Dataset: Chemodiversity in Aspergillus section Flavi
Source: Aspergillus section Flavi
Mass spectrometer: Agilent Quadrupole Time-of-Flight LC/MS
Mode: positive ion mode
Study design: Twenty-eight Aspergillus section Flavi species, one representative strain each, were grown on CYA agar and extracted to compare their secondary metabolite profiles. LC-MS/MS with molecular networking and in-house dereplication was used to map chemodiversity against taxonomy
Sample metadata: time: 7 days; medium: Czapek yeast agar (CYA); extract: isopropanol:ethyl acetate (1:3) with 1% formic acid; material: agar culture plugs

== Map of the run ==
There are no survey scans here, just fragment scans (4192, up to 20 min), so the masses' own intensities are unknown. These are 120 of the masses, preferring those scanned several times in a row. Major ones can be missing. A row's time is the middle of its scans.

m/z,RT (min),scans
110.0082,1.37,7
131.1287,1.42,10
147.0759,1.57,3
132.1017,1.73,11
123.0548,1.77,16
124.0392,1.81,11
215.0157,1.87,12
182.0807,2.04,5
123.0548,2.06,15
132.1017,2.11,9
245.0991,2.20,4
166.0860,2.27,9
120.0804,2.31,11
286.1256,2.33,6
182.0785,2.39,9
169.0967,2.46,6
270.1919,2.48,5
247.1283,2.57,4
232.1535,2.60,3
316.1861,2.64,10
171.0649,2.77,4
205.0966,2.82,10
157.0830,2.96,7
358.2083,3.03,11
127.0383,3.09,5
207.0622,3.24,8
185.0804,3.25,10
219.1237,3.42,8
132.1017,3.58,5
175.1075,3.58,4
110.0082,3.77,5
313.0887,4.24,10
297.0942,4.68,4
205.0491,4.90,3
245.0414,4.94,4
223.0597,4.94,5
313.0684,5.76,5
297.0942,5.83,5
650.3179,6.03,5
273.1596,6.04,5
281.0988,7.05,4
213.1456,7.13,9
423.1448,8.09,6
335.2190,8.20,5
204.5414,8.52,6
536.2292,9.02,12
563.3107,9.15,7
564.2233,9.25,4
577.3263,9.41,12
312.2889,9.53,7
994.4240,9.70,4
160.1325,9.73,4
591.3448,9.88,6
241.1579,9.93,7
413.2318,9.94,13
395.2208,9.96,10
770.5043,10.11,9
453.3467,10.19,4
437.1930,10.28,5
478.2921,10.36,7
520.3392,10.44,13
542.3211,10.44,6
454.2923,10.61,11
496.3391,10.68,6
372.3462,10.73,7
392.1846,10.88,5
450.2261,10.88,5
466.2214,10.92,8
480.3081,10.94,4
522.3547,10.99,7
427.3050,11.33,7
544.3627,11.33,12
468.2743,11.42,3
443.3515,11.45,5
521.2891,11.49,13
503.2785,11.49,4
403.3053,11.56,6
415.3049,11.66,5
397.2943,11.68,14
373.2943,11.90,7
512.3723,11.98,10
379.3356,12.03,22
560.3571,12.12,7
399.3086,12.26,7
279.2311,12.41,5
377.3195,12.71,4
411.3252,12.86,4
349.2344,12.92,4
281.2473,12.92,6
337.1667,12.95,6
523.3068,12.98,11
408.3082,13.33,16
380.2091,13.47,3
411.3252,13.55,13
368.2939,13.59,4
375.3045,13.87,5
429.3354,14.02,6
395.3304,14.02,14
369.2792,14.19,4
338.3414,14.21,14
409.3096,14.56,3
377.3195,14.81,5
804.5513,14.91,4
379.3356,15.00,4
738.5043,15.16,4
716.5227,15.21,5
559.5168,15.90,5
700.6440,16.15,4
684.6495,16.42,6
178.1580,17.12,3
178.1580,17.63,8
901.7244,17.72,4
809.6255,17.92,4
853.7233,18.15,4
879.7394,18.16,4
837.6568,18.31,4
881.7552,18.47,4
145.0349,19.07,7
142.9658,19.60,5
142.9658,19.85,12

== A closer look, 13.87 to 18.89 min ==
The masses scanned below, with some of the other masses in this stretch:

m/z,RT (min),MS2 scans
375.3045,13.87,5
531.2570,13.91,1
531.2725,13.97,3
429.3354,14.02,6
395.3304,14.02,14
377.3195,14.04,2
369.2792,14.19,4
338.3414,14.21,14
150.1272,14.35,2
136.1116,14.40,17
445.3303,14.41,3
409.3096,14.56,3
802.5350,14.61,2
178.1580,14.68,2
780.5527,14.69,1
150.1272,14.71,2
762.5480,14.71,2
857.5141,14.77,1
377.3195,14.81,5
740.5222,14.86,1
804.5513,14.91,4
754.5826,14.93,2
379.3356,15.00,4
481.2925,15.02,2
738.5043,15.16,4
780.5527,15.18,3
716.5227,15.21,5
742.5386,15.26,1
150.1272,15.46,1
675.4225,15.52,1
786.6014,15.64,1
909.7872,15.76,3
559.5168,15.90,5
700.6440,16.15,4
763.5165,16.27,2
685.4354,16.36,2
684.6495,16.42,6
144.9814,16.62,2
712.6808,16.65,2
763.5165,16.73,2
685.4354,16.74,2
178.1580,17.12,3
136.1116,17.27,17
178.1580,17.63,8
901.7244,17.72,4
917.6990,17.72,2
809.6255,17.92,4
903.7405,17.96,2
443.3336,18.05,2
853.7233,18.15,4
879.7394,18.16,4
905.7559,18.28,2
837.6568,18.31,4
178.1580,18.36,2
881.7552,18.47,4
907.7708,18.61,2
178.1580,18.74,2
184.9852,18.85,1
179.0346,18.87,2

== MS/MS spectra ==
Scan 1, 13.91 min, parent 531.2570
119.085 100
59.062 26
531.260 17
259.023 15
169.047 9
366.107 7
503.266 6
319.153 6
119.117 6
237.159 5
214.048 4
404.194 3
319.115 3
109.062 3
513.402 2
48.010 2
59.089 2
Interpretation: Small ions: 119.117 C5H15N2O+, 119.085 C9H11+.

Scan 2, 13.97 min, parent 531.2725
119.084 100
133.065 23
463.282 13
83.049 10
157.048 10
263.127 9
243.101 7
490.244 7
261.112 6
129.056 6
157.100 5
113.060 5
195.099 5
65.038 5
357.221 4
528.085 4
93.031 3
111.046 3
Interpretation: Small ions: 157.100 C12H13+, 83.049 C5H7O+.

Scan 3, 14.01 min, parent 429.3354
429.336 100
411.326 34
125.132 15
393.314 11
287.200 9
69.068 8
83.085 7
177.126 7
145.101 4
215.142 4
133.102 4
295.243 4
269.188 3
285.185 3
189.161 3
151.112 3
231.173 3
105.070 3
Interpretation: Ion formula C28H45O3+; adduct and structure open. Likely class: Steroids and steroid derivatives.
Assigned peaks: 429.336 precursor | 411.326 C28H43O2+ (loss of H2O) | 393.314 C28H41O+ (loss of 2 H2O) | 287.200 C19H27O2+ (loss of C9H18O) | 285.185 C19H25O2+ (loss of C9H20O) | 231.173 C16H23O+ (loss of C12H22O2) | 215.142 C15H19O+ | 177.126 C12H17O+ | 151.112 C10H15O+ | 145.101 C11H13+ | 133.102 C10H13+ | 125.132 C9H17+ | 105.070 C8H9+ | 83.085 C6H11+

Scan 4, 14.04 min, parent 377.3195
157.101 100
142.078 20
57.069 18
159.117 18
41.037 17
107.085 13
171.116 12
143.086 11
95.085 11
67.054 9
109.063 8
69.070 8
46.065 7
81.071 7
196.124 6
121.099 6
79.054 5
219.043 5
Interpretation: Ion formula C28H41+; adduct and structure open.
Assigned peaks: 171.116 C13H15+ | 159.117 C12H15+ | 157.101 C12H13+ | 143.086 C11H11+ | 142.078 C11H10+• | 107.085 C8H11+ | 95.085 C7H11+ | 81.071 C6H9+ | 79.054 C6H7+ | 69.070 C5H9+ | 67.054 C5H7+ | 57.069 C4H9+

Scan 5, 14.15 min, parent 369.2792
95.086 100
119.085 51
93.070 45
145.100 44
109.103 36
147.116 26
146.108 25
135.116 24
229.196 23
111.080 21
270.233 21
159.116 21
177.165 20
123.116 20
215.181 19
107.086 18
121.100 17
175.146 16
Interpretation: Ion formula C25H37O2+; adduct and structure open. Likely class: Prenol lipids.
Assigned peaks: 270.233 C20H30+• | 159.116 C12H15+ | 147.116 C11H15+ | 146.108 C11H14+• | 145.100 C11H13+ | 135.116 C10H15+ | 123.116 C9H15+ | 121.100 C9H13+ | 119.085 C9H11+ | 111.080 C7H11O+ | 107.086 C8H11+ | 95.086 C7H11+ | 93.070 C7H9+

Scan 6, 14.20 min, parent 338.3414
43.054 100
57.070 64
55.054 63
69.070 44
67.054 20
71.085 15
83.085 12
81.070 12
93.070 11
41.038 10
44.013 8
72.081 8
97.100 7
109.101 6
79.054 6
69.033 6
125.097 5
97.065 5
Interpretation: Ion formula C22H44NO+; adduct and structure open. Likely class: Fatty Acyls.
Assigned peaks: 125.097 C8H13O+ | 109.101 C8H13+ | 97.100 C7H13+ | 97.065 C6H9O+ | 93.070 C7H9+ | 83.085 C6H11+ | 81.070 C6H9+ | 79.054 C6H7+ | 72.081 C4H10N+ | 71.085 C5H11+ | 69.070 C5H9+ | 69.033 C4H5O+ | 67.054 C5H7+ | 57.070 C4H9+ | 55.054 C4H7+ | 44.013 CH2NO+ | 43.054 C3H7+ | 41.038 C3H5+

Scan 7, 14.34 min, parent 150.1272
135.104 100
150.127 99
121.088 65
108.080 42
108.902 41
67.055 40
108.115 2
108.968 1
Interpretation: Ion formula C10H16N+; adduct and structure open.
Assigned peaks: 150.127 precursor | 135.104 C9H13N+• | 121.088 C8H11N+• | 108.080 C7H10N+ (loss of C3H6) | 67.055 C5H7+ (loss of C5H9N)

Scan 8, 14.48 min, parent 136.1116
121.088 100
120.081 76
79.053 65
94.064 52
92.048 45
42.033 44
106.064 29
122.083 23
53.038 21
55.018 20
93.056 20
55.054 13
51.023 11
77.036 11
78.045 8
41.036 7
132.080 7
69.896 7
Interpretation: Ion formula C9H14N+; adduct and structure open.
Assigned peaks: 121.088 C8H11N+• | 120.081 C8H10N+ (loss of CH4) | 106.064 C7H8N+ (loss of C2H6) | 94.064 C6H8N+ (loss of C3H6) | 93.056 C6H7N+• | 79.053 C6H7+ (loss of C3H7N) | 55.054 C4H7+ (loss of C5H7N) | 53.038 C4H5+ (loss of C5H9N) | 51.023 C4H3+ (loss of C5H11N) | 42.033 C2H4N+ (loss of C7H10)

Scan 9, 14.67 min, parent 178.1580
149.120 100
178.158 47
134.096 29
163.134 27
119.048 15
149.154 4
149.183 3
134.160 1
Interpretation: Likely formula C12H19N ([M+H]+, ion C12H20N+).
Candidates for C12H19N [M+H]+, with the chance of each: N,N,4-triethylaniline, CCc1ccc(N(CC)CC)cc1: 0.06 | 4-methyl-2,6-dipropylpyridine, CCCc1cc(C)cc(CCC)n1: 0.04 | something else: 0.90
Assigned peaks: 178.158 precursor | 163.134 C11H17N+• | 149.120 C10H15N+• | 134.096 C9H12N+ (loss of C3H8)

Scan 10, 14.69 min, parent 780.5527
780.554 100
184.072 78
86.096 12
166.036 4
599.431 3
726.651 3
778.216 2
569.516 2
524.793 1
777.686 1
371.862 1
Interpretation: Lipid: PC 36:5 (C44H78NO8P, [M+H]+).
Assigned peaks: 780.554 precursor | 184.072 C5H15NO4P+ | 86.096 C5H12N+

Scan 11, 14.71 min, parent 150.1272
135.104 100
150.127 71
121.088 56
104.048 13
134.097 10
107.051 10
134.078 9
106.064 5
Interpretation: Ion formula C10H16N+; adduct and structure open.
Assigned peaks: 150.127 precursor | 135.104 C9H13N+• | 134.097 C9H12N+ (loss of CH4) | 121.088 C8H11N+•

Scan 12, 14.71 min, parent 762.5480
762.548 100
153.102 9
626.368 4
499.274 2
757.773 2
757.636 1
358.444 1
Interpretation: Ion formula probably C42H77NNaO9+. This ion alone may not settle the call.

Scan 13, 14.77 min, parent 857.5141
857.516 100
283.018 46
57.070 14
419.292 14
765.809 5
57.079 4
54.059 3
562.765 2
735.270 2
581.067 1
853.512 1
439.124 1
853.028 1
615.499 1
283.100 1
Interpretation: Likely formula C43H79O13P ([M+Na]+, ion C43H79NaO13P+).
Assigned peaks: 857.516 precursor | 283.018 C6H13NaO9P+ | 57.070 C4H9+

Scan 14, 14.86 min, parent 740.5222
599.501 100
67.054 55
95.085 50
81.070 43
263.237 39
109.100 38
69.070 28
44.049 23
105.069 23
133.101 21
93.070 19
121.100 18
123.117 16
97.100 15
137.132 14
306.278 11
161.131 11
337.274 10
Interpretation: PE 36:4, C41H74NO8P, [M+H]+; phosphatidylethanolamine by its class-specific fragments.
Assigned peaks: 599.501 C39H67O4+ (loss of C2H8NO4P) | 337.274 C21H37O3+ | 306.278 C20H36NO+ | 263.237 C18H31O+ | 161.131 C12H17+ | 137.132 C10H17+ | 133.101 C10H13+ | 123.117 C9H15+ | 121.100 C9H13+ | 109.100 C8H13+ | 97.100 C7H13+ | 95.085 C7H11+ | 93.070 C7H9+ | 81.070 C6H9+ | 69.070 C5H9+ | 67.054 C5H7+ | 44.049 C2H6N+

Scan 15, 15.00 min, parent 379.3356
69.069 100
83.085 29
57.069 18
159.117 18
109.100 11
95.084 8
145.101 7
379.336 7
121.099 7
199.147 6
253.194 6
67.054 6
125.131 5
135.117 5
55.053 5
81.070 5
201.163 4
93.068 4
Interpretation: Ion formula C28H43+; adduct and structure open. Likely class: Steroids and steroid derivatives.
Candidates, with the chance of each: Ergosterol, CC(C)C(C)C=CC(C)C1CCC2C3=CC=C4CC(O)CCC4(C)C3CCC21C as [M+H-H2O]+: 0.26 | CC(C)C(C)C=CC(C)C1CCC2C3C(O)C=C4CC(O)CCC4(C)C3CCC12C as [M+H-2H2O]+: 0.08 | CC1=C(C=CC2=CCCC3(C)C2CCC3C(C)C=CC(C)C(C)C)CC(O)CC1 as [M+H-H2O]+: 0.04 | ergosta-7,22-diene-3beta,6beta-diol, CC(C)C(C)C=CC(C)C1CCC2C3=CC(O)C4CC(O)CCC4(C)C3CCC21C as [M+H-2H2O]+: 0.03 | something else: 0.59
Assigned peaks: 379.336 precursor | 253.194 C19H25+ (loss of C9H18) | 201.163 C15H21+ (loss of C13H22) | 199.147 C15H19+ (loss of C13H24) | 159.117 C12H15+ | 145.101 C11H13+ | 135.117 C10H15+ | 125.131 C9H17+ | 109.100 C8H13+ | 95.084 C7H11+ | 83.085 C6H11+ | 81.070 C6H9+ | 69.069 C5H9+ | 67.054 C5H7+ | 57.069 C4H9+ | 55.053 C4H7+

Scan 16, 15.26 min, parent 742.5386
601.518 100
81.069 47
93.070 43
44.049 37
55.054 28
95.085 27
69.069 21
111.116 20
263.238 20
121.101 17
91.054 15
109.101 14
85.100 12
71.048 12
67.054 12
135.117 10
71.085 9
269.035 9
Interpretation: Fragments are those of a phosphatidylethanolamine. Mass fits PE 36:3, C41H76NO8P, as [M+H]+.
Assigned peaks: 601.518 C39H69O4+ (loss of C2H8NO4P) | 269.035 C15H10O3P+ | 135.117 C10H15+ | 121.101 C9H13+ | 111.116 C8H15+ | 109.101 C8H13+ | 95.085 C7H11+ | 93.070 C7H9+ | 91.054 C7H7+ | 85.100 C6H13+ | 81.069 C6H9+ | 71.085 C5H11+ | 71.048 C4H7O+ | 69.069 C5H9+ | 67.054 C5H7+ | 55.054 C4H7+ | 44.049 C2H6N+

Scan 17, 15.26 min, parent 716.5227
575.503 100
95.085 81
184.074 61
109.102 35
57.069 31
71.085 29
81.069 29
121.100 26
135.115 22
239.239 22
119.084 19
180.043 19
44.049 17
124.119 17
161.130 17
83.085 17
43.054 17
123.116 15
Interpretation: Ion formula C39H75NO8P+; adduct and structure open. Likely class: Glycerophospholipids.
Assigned peaks: 575.503 C37H67O4+ (loss of C2H8NO4P) | 184.074 C5H15NO4P+ | 121.100 C9H13+ | 95.085 C7H11+ | 83.085 C6H11+ | 81.069 C6H9+ | 71.085 C5H11+ | 57.069 C4H9+ | 44.049 C2H6N+ | 43.054 C3H7+

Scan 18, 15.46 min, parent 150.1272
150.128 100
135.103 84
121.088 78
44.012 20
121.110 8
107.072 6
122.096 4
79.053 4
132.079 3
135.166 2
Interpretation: Ion formula C10H16N+; adduct and structure open. This scan alone may not settle the call.

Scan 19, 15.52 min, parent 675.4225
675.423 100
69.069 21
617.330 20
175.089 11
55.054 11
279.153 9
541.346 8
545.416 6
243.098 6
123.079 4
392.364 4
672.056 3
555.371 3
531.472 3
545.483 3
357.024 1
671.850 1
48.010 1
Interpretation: Small ions: 69.069 C5H9+, 55.054 C4H7+.

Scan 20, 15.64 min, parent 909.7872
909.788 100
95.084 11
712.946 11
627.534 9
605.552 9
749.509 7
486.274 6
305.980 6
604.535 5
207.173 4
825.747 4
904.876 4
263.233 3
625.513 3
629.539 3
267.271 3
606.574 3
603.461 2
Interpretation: Ion formula probably C59H105O6+.

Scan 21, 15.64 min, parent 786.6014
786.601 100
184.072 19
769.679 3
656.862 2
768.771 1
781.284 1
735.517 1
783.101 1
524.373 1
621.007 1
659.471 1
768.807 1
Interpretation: Level 3: PC 36:2 | C44H84NO8P | [M+H]+.
Assigned peaks: 786.601 precursor

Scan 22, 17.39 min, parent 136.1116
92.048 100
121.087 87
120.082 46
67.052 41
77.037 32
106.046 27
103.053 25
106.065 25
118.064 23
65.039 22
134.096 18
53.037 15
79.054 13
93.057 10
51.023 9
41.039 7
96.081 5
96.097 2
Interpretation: Ion formula C9H14N+; adduct and structure open. This scan alone may not settle the call.

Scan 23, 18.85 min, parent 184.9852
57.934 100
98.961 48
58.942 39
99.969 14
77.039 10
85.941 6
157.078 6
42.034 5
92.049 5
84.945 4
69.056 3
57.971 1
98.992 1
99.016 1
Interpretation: Reads as inorganic or metal-containing ion.

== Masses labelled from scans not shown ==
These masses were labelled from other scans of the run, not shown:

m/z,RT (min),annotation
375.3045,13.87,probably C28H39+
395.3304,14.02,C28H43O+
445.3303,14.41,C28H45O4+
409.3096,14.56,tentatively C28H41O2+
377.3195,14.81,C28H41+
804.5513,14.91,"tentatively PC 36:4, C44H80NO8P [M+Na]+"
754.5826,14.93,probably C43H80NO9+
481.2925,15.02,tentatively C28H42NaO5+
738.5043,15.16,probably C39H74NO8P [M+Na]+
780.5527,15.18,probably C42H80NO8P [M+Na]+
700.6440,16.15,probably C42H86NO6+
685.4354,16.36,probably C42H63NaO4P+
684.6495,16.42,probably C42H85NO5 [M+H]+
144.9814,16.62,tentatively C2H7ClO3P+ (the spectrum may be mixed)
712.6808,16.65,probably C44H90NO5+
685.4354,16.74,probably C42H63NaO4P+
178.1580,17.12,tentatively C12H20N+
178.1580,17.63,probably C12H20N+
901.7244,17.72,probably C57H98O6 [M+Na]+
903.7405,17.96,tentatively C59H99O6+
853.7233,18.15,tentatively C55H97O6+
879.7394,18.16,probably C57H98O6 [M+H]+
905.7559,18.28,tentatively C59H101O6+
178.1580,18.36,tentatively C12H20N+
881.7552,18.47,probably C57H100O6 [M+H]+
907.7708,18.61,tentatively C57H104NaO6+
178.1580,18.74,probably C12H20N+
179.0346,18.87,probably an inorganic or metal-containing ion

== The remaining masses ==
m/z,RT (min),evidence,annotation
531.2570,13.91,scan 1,unknown
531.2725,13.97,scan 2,unknown
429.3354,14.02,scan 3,C28H45O3+
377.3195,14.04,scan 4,C28H41+
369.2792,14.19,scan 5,C25H37O2+
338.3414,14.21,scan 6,C22H44NO+
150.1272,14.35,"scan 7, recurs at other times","C10H16N+ (perhaps background, or a peak's tail)"
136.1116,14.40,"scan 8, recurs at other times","C9H14N+ (perhaps background, or a peak's tail)"
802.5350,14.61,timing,probably [M+Na]+ of the molecule that gives 780.5527 (PC 36:5)
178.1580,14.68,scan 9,probably C12H19N [M+H]+
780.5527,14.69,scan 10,"PC 36:5, C44H78NO8P [M+H]+"
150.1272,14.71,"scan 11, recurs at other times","C10H16N+ (perhaps background, or a peak's tail)"
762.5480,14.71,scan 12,tentatively C42H77NNaO9+
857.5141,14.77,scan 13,probably C43H79O13P [M+Na]+
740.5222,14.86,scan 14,"PE 36:4, C41H74NO8P [M+H]+"
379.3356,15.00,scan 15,C28H43+
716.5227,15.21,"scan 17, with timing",probably [M+H]+ of the molecule that gives 738.5043 (C39H74NO8P)
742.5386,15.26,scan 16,"PE 36:3, C41H76NO8P [M+H]+"
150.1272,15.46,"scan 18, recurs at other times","probably C10H16N+ (perhaps background, or a peak's tail)"
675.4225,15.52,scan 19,unknown
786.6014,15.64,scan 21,"PC 36:2, C44H84NO8P [M+H]+"
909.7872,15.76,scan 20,tentatively C59H105O6+
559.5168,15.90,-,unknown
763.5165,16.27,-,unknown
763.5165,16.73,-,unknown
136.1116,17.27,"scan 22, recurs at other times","probably C9H14N+ (perhaps background, or a peak's tail)"
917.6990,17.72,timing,probably [M+K]+ of the molecule that gives 901.7244 (C57H98O6)
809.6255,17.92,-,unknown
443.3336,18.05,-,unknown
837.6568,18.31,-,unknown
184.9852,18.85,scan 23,probably an inorganic or metal-containing ion

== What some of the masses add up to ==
- At 14.69 min, 2 masses probably come from one molecule, PC 36:5 (C44H78NO8P): 780.5527 [M+H]+ and 802.5350 [M+Na]+.
- At 15.16 min, 2 masses probably come from one molecule, C39H74NO8P: 738.5043 [M+Na]+ and 716.5227 [M+H]+.
- At 17.72 min, 2 masses probably come from one molecule, C57H98O6: 901.7244 [M+Na]+ and 917.6990 [M+K]+.